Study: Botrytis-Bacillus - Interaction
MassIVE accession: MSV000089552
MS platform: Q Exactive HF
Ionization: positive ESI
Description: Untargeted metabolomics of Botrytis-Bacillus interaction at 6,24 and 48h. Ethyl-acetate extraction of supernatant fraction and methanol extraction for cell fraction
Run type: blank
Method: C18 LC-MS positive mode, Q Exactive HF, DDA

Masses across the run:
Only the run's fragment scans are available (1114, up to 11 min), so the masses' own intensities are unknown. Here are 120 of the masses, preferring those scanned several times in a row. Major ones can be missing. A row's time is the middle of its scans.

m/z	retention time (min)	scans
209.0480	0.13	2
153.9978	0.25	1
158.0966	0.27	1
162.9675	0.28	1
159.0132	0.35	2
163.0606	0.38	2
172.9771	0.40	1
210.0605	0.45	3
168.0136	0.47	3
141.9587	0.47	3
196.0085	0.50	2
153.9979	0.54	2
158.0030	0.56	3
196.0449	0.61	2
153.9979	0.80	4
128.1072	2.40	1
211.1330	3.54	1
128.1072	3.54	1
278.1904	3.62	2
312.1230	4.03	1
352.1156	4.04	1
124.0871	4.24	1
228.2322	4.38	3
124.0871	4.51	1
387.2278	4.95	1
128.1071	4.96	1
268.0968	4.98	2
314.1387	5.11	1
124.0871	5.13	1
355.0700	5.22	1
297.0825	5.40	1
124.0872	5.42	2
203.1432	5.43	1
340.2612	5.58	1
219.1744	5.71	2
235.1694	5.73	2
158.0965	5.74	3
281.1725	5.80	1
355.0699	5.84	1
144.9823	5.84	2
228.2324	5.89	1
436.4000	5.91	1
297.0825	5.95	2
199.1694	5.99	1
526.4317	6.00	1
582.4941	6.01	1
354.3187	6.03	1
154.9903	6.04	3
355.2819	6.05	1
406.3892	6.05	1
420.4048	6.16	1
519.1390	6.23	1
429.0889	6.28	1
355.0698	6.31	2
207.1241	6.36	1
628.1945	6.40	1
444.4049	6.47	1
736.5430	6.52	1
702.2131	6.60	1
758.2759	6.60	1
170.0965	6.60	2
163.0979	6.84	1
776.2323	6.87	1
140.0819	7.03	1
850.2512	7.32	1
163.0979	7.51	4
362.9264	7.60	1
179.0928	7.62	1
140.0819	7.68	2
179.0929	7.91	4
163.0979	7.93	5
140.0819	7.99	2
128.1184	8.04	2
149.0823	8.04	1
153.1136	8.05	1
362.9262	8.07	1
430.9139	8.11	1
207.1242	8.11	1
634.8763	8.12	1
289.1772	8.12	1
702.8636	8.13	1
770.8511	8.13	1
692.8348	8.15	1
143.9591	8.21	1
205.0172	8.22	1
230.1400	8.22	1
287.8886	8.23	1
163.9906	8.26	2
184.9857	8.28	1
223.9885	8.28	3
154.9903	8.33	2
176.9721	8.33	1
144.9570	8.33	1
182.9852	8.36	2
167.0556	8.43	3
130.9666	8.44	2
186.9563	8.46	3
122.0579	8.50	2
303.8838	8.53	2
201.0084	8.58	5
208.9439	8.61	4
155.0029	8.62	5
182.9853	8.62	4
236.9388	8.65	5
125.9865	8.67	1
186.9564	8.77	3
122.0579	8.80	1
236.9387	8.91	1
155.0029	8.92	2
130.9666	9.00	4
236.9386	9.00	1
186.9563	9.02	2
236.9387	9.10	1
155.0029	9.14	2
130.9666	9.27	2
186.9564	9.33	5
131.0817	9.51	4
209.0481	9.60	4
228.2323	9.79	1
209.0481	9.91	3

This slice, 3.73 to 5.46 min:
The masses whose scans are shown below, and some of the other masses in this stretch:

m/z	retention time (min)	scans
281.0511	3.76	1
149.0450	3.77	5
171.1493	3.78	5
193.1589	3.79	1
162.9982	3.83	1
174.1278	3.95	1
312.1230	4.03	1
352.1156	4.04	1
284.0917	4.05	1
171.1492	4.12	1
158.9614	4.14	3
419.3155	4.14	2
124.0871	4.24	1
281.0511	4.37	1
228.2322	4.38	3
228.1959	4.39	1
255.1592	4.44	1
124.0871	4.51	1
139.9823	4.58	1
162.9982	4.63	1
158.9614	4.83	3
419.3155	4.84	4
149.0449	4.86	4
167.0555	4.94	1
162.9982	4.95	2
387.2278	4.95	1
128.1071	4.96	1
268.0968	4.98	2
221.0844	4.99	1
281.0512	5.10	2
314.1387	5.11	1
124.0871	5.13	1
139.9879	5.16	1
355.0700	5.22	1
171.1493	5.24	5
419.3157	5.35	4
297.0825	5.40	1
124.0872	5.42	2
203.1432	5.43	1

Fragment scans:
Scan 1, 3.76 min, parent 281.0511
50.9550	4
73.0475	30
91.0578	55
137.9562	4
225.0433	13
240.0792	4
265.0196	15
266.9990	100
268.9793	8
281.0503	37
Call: Likely siloxane background ion. Estimated probability 0.95.

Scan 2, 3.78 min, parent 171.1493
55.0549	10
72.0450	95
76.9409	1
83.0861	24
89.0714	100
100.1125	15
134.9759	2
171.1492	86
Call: Likely formula C9H18N2O ([M+H]+, ion C9H19N2O+). Estimated probability 0.90.
Annotated peaks: 55.0549 C4H7+; 72.0450 C3H6NO+ (C6H13N lost); 83.0861 C6H11+ (C3H8N2O lost); 89.0714 C3H9N2O+ (C6H10 lost); 100.1125 C6H14N+ (C3H5NO lost); 171.1492 C9H19N2O+ (precursor)
Candidates for C9H18N2O [M+H]+, with the chance of each: 3-Cyclohexyl-1,1-dimethylurea, CN(C)C(=O)NC1CCCCC1 (0.28); other (0.72)

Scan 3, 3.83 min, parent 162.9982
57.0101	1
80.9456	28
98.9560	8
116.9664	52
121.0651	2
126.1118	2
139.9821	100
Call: Likely inorganic or metal-containing ion. Estimated probability 0.80.

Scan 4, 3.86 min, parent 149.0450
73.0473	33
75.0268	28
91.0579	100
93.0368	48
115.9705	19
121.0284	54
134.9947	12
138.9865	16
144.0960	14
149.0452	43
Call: Best ion formula, uncertain: C5H9O5+. This scan alone may not settle the call. Much of the strong signal is not assigned to this ion.

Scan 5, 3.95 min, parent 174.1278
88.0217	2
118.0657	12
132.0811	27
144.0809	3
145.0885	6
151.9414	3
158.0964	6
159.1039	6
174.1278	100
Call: Likely 2,2,4-Trimethyl-1,2-dihydroquinoline, CC1=CC(C)(C)Nc2ccccc21 (C12H15N, [M+H]+). Estimated probability 0.86. Class: Quinolines and derivatives.
Annotated peaks: 118.0657 C8H8N+ (C4H8 lost); 132.0811 C9H10N+ (C3H6 lost); 144.0809 C10H10N+ (C2H6 lost); 145.0885 C10H11N+•; 158.0964 C11H12N+ (CH4 lost); 159.1039 C11H13N+•; 174.1278 C12H16N+ (precursor)
Candidates for C12H15N [M+H]+, with the chance of each: 2,2,4-Trimethyl-1,2-dihydroquinoline, CC1=CC(C)(C)Nc2ccccc21 (0.86); other (0.14)

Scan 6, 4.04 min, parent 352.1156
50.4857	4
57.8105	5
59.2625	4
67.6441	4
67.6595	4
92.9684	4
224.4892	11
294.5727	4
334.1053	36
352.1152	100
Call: Best ion formula, uncertain: C18H19NNaO5+. This ion alone may not settle the call.

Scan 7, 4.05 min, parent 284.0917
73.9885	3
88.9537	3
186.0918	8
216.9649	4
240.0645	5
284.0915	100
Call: Tentatively 4-oxo-4-(4-phenoxyanilino)but-2-enoic acid, O=C(O)C=CC(=O)Nc1ccc(Oc2ccccc2)cc1 (C16H13NO4, [M+H]+).

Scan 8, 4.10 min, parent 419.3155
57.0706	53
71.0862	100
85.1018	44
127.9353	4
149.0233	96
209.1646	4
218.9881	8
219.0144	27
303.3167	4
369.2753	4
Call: Likely formula C26H42O4 ([M+H]+, ion C26H43O4+). Estimated probability 0.96.
Annotated peaks: 57.0706 C4H9+; 71.0862 C5H11+; 85.1018 C6H13+; 149.0233 C8H5O3+

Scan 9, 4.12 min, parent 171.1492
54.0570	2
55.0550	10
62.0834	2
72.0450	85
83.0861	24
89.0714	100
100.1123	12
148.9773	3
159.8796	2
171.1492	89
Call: Likely formula C9H18N2O ([M+H]+, ion C9H19N2O+). Estimated probability 0.90.
Annotated peaks: 55.0550 C4H7+; 72.0450 C3H6NO+ (C6H13N lost); 83.0861 C6H11+ (C3H8N2O lost); 89.0714 C3H9N2O+ (C6H10 lost); 100.1123 C6H14N+ (C3H5NO lost); 171.1492 C9H19N2O+ (precursor)
Candidates for C9H18N2O [M+H]+, with the chance of each: 3-Cyclohexyl-1,1-dimethylurea, CN(C)C(=O)NC1CCCCC1 (0.28); other (0.72)

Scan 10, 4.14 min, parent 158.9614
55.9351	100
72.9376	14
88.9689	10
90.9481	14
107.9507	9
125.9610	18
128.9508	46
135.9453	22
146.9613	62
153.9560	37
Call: Likely salt cluster ion. Estimated probability 0.80.

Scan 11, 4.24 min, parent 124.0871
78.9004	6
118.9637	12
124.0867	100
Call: The ion is C6H10N3+. This scan alone may not settle the call.

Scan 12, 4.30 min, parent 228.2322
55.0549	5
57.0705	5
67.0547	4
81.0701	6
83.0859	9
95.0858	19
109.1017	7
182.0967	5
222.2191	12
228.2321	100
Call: Likely formula C14H29NO ([M+H]+, ion C14H30NO+). Estimated probability 0.78.
Annotated peaks: 55.0549 C4H7+; 57.0705 C4H9+; 67.0547 C5H7+; 81.0701 C6H9+; 83.0859 C6H11+; 95.0858 C7H11+; 109.1017 C8H13+; 228.2321 C14H30NO+ (precursor)

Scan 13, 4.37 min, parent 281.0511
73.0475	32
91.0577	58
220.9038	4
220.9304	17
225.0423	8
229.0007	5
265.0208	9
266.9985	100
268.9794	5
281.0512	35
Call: Likely siloxane background ion. Estimated probability 0.95.

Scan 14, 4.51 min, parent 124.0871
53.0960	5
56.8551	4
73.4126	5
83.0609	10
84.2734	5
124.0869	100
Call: The ion is C6H10N3+. This scan alone may not settle the call.

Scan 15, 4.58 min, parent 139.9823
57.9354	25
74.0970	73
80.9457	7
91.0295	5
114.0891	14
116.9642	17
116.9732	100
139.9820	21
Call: Likely inorganic or metal-containing ion. Estimated probability 0.80.

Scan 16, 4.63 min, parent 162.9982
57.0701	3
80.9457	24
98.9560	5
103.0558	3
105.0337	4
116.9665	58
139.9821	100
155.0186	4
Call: Likely inorganic or metal-containing ion. Estimated probability 0.80.

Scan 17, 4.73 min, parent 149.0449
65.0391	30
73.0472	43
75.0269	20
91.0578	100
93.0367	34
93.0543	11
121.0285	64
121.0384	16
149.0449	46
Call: No confident match or formula.

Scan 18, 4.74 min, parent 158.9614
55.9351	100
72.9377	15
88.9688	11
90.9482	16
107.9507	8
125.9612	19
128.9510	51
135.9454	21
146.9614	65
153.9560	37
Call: Likely salt cluster ion. Estimated probability 0.80.

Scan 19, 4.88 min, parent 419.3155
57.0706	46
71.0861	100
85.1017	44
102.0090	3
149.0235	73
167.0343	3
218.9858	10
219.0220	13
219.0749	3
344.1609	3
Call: Likely formula C26H42O4 ([M+H]+, ion C26H43O4+). Estimated probability 0.96.
Annotated peaks: 57.0706 C4H9+; 71.0861 C5H11+; 85.1017 C6H13+; 149.0235 C8H5O3+

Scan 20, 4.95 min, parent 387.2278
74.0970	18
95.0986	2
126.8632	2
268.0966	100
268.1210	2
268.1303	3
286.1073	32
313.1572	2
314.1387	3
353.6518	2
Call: Candidate ion formulas, none certain: C22H31N2O4+ 0.29.

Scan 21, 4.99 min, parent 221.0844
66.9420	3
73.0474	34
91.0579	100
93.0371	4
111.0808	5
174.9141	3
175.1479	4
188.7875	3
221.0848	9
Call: Likely metal adduct ion. This scan alone may not settle the call. Estimated probability 0.95.

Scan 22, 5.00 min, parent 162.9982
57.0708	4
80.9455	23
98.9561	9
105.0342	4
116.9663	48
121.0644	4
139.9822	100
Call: Likely inorganic or metal-containing ion. Estimated probability 0.80.

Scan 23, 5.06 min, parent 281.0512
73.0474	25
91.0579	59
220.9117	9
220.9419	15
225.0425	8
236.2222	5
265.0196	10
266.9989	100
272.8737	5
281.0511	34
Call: Likely siloxane background ion. Estimated probability 0.95.

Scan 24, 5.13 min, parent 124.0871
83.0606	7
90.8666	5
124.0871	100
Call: The ion is C6H10N3+. This scan alone may not settle the call. Estimated probability 0.98.
Annotated peaks: 83.0606 C4H7N2+ (C2H3N lost); 124.0871 C6H10N3+ (precursor)

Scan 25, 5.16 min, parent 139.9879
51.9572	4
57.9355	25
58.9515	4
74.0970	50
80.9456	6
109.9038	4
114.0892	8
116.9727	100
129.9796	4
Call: Likely inorganic or metal-containing ion. Estimated probability 0.80.

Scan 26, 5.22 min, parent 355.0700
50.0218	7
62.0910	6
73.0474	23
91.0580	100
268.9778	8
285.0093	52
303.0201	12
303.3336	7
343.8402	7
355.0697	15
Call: Likely siloxane background ion. Estimated probability 0.95.

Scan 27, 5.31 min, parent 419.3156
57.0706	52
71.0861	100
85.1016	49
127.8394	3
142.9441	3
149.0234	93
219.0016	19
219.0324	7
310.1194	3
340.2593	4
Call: Likely formula C26H42O4 ([M+H]+, ion C26H43O4+). Estimated probability 0.97.
Annotated peaks: 57.0706 C4H9+; 71.0861 C5H11+; 85.1016 C6H13+; 149.0234 C8H5O3+

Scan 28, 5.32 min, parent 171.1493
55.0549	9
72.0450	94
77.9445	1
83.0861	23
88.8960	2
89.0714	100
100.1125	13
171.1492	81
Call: Likely formula C9H18N2O ([M+H]+, ion C9H19N2O+). Estimated probability 0.90.
Annotated peaks: 55.0549 C4H7+; 72.0450 C3H6NO+ (C6H13N lost); 83.0861 C6H11+ (C3H8N2O lost); 89.0714 C3H9N2O+ (C6H10 lost); 100.1125 C6H14N+ (C3H5NO lost); 171.1492 C9H19N2O+ (precursor)
Candidates for C9H18N2O [M+H]+, with the chance of each: 3-Cyclohexyl-1,1-dimethylurea, CN(C)C(=O)NC1CCCCC1 (0.28); other (0.72)

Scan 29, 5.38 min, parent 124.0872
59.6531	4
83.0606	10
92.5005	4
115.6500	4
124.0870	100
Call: The ion is C6H10N3+. This scan alone may not settle the call.

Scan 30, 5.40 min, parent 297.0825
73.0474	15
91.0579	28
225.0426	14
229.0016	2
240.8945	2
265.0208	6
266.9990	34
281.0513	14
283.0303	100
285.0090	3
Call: Reads as iron adduct ion (FeC10H25O4S+). Estimated probability 0.68.

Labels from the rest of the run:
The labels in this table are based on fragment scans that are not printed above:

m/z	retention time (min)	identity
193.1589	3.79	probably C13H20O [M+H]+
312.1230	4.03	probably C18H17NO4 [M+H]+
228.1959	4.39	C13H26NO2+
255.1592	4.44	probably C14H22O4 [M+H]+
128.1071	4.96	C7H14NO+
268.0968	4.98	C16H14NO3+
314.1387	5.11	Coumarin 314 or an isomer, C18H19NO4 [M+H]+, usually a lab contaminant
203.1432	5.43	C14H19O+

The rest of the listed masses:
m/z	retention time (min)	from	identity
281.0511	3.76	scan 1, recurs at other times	probably a siloxane background ion (perhaps background, or a peak's tail)
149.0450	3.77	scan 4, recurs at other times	tentatively C5H9O5+ (the spectrum may be mixed) (perhaps background, or a peak's tail)
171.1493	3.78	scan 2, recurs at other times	probably C9H18N2O [M+H]+ (perhaps background, or a peak's tail)
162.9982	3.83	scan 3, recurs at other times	probably an inorganic or metal-containing ion (perhaps background, or a peak's tail)
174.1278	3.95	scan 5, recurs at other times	likely 2,2,4-Trimethyl-1,2-dihydroquinoline, C12H15N [M+H]+, usually a lab contaminant (perhaps background, or a peak's tail)
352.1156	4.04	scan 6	tentatively C18H19NNaO5+
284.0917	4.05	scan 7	tentatively 4-oxo-4-(4-phenoxyanilino)but-2-enoic acid, C16H13NO4 [M+H]+
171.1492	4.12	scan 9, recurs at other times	probably C9H18N2O [M+H]+ (perhaps background, or a peak's tail)
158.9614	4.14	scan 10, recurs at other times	probably a salt cluster ion (perhaps background, or a peak's tail)
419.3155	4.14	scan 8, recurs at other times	probably C26H42O4 [M+H]+ (perhaps background, or a peak's tail)
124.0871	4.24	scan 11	probably C6H10N3+
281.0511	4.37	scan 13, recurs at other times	probably a siloxane background ion (perhaps background, or a peak's tail)
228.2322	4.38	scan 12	probably C14H29NO [M+H]+
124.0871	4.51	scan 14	probably C6H10N3+
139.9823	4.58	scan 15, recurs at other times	probably an inorganic or metal-containing ion (perhaps background, or a peak's tail)
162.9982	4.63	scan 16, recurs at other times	probably an inorganic or metal-containing ion (perhaps background, or a peak's tail)
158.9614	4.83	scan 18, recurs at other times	probably a salt cluster ion (perhaps background, or a peak's tail)
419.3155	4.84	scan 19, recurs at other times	probably C26H42O4 [M+H]+ (perhaps background, or a peak's tail)
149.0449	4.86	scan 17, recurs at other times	unknown (perhaps background, or a peak's tail)
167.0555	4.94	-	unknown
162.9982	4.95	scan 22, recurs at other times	probably an inorganic or metal-containing ion (perhaps background, or a peak's tail)
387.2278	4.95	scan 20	unknown
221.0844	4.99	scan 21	probably a metal adduct ion
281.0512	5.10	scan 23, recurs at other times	probably a siloxane background ion (perhaps background, or a peak's tail)
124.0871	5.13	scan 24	probably C6H10N3+
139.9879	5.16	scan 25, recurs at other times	probably an inorganic or metal-containing ion (perhaps background, or a peak's tail)
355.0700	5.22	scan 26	probably a siloxane background ion
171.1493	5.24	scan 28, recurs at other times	probably C9H18N2O [M+H]+ (perhaps background, or a peak's tail)
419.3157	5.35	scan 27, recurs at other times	probably C26H42O4 [M+H]+ (perhaps background, or a peak's tail)
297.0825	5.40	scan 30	probably an iron adduct ion
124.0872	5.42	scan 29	probably C6H10N3+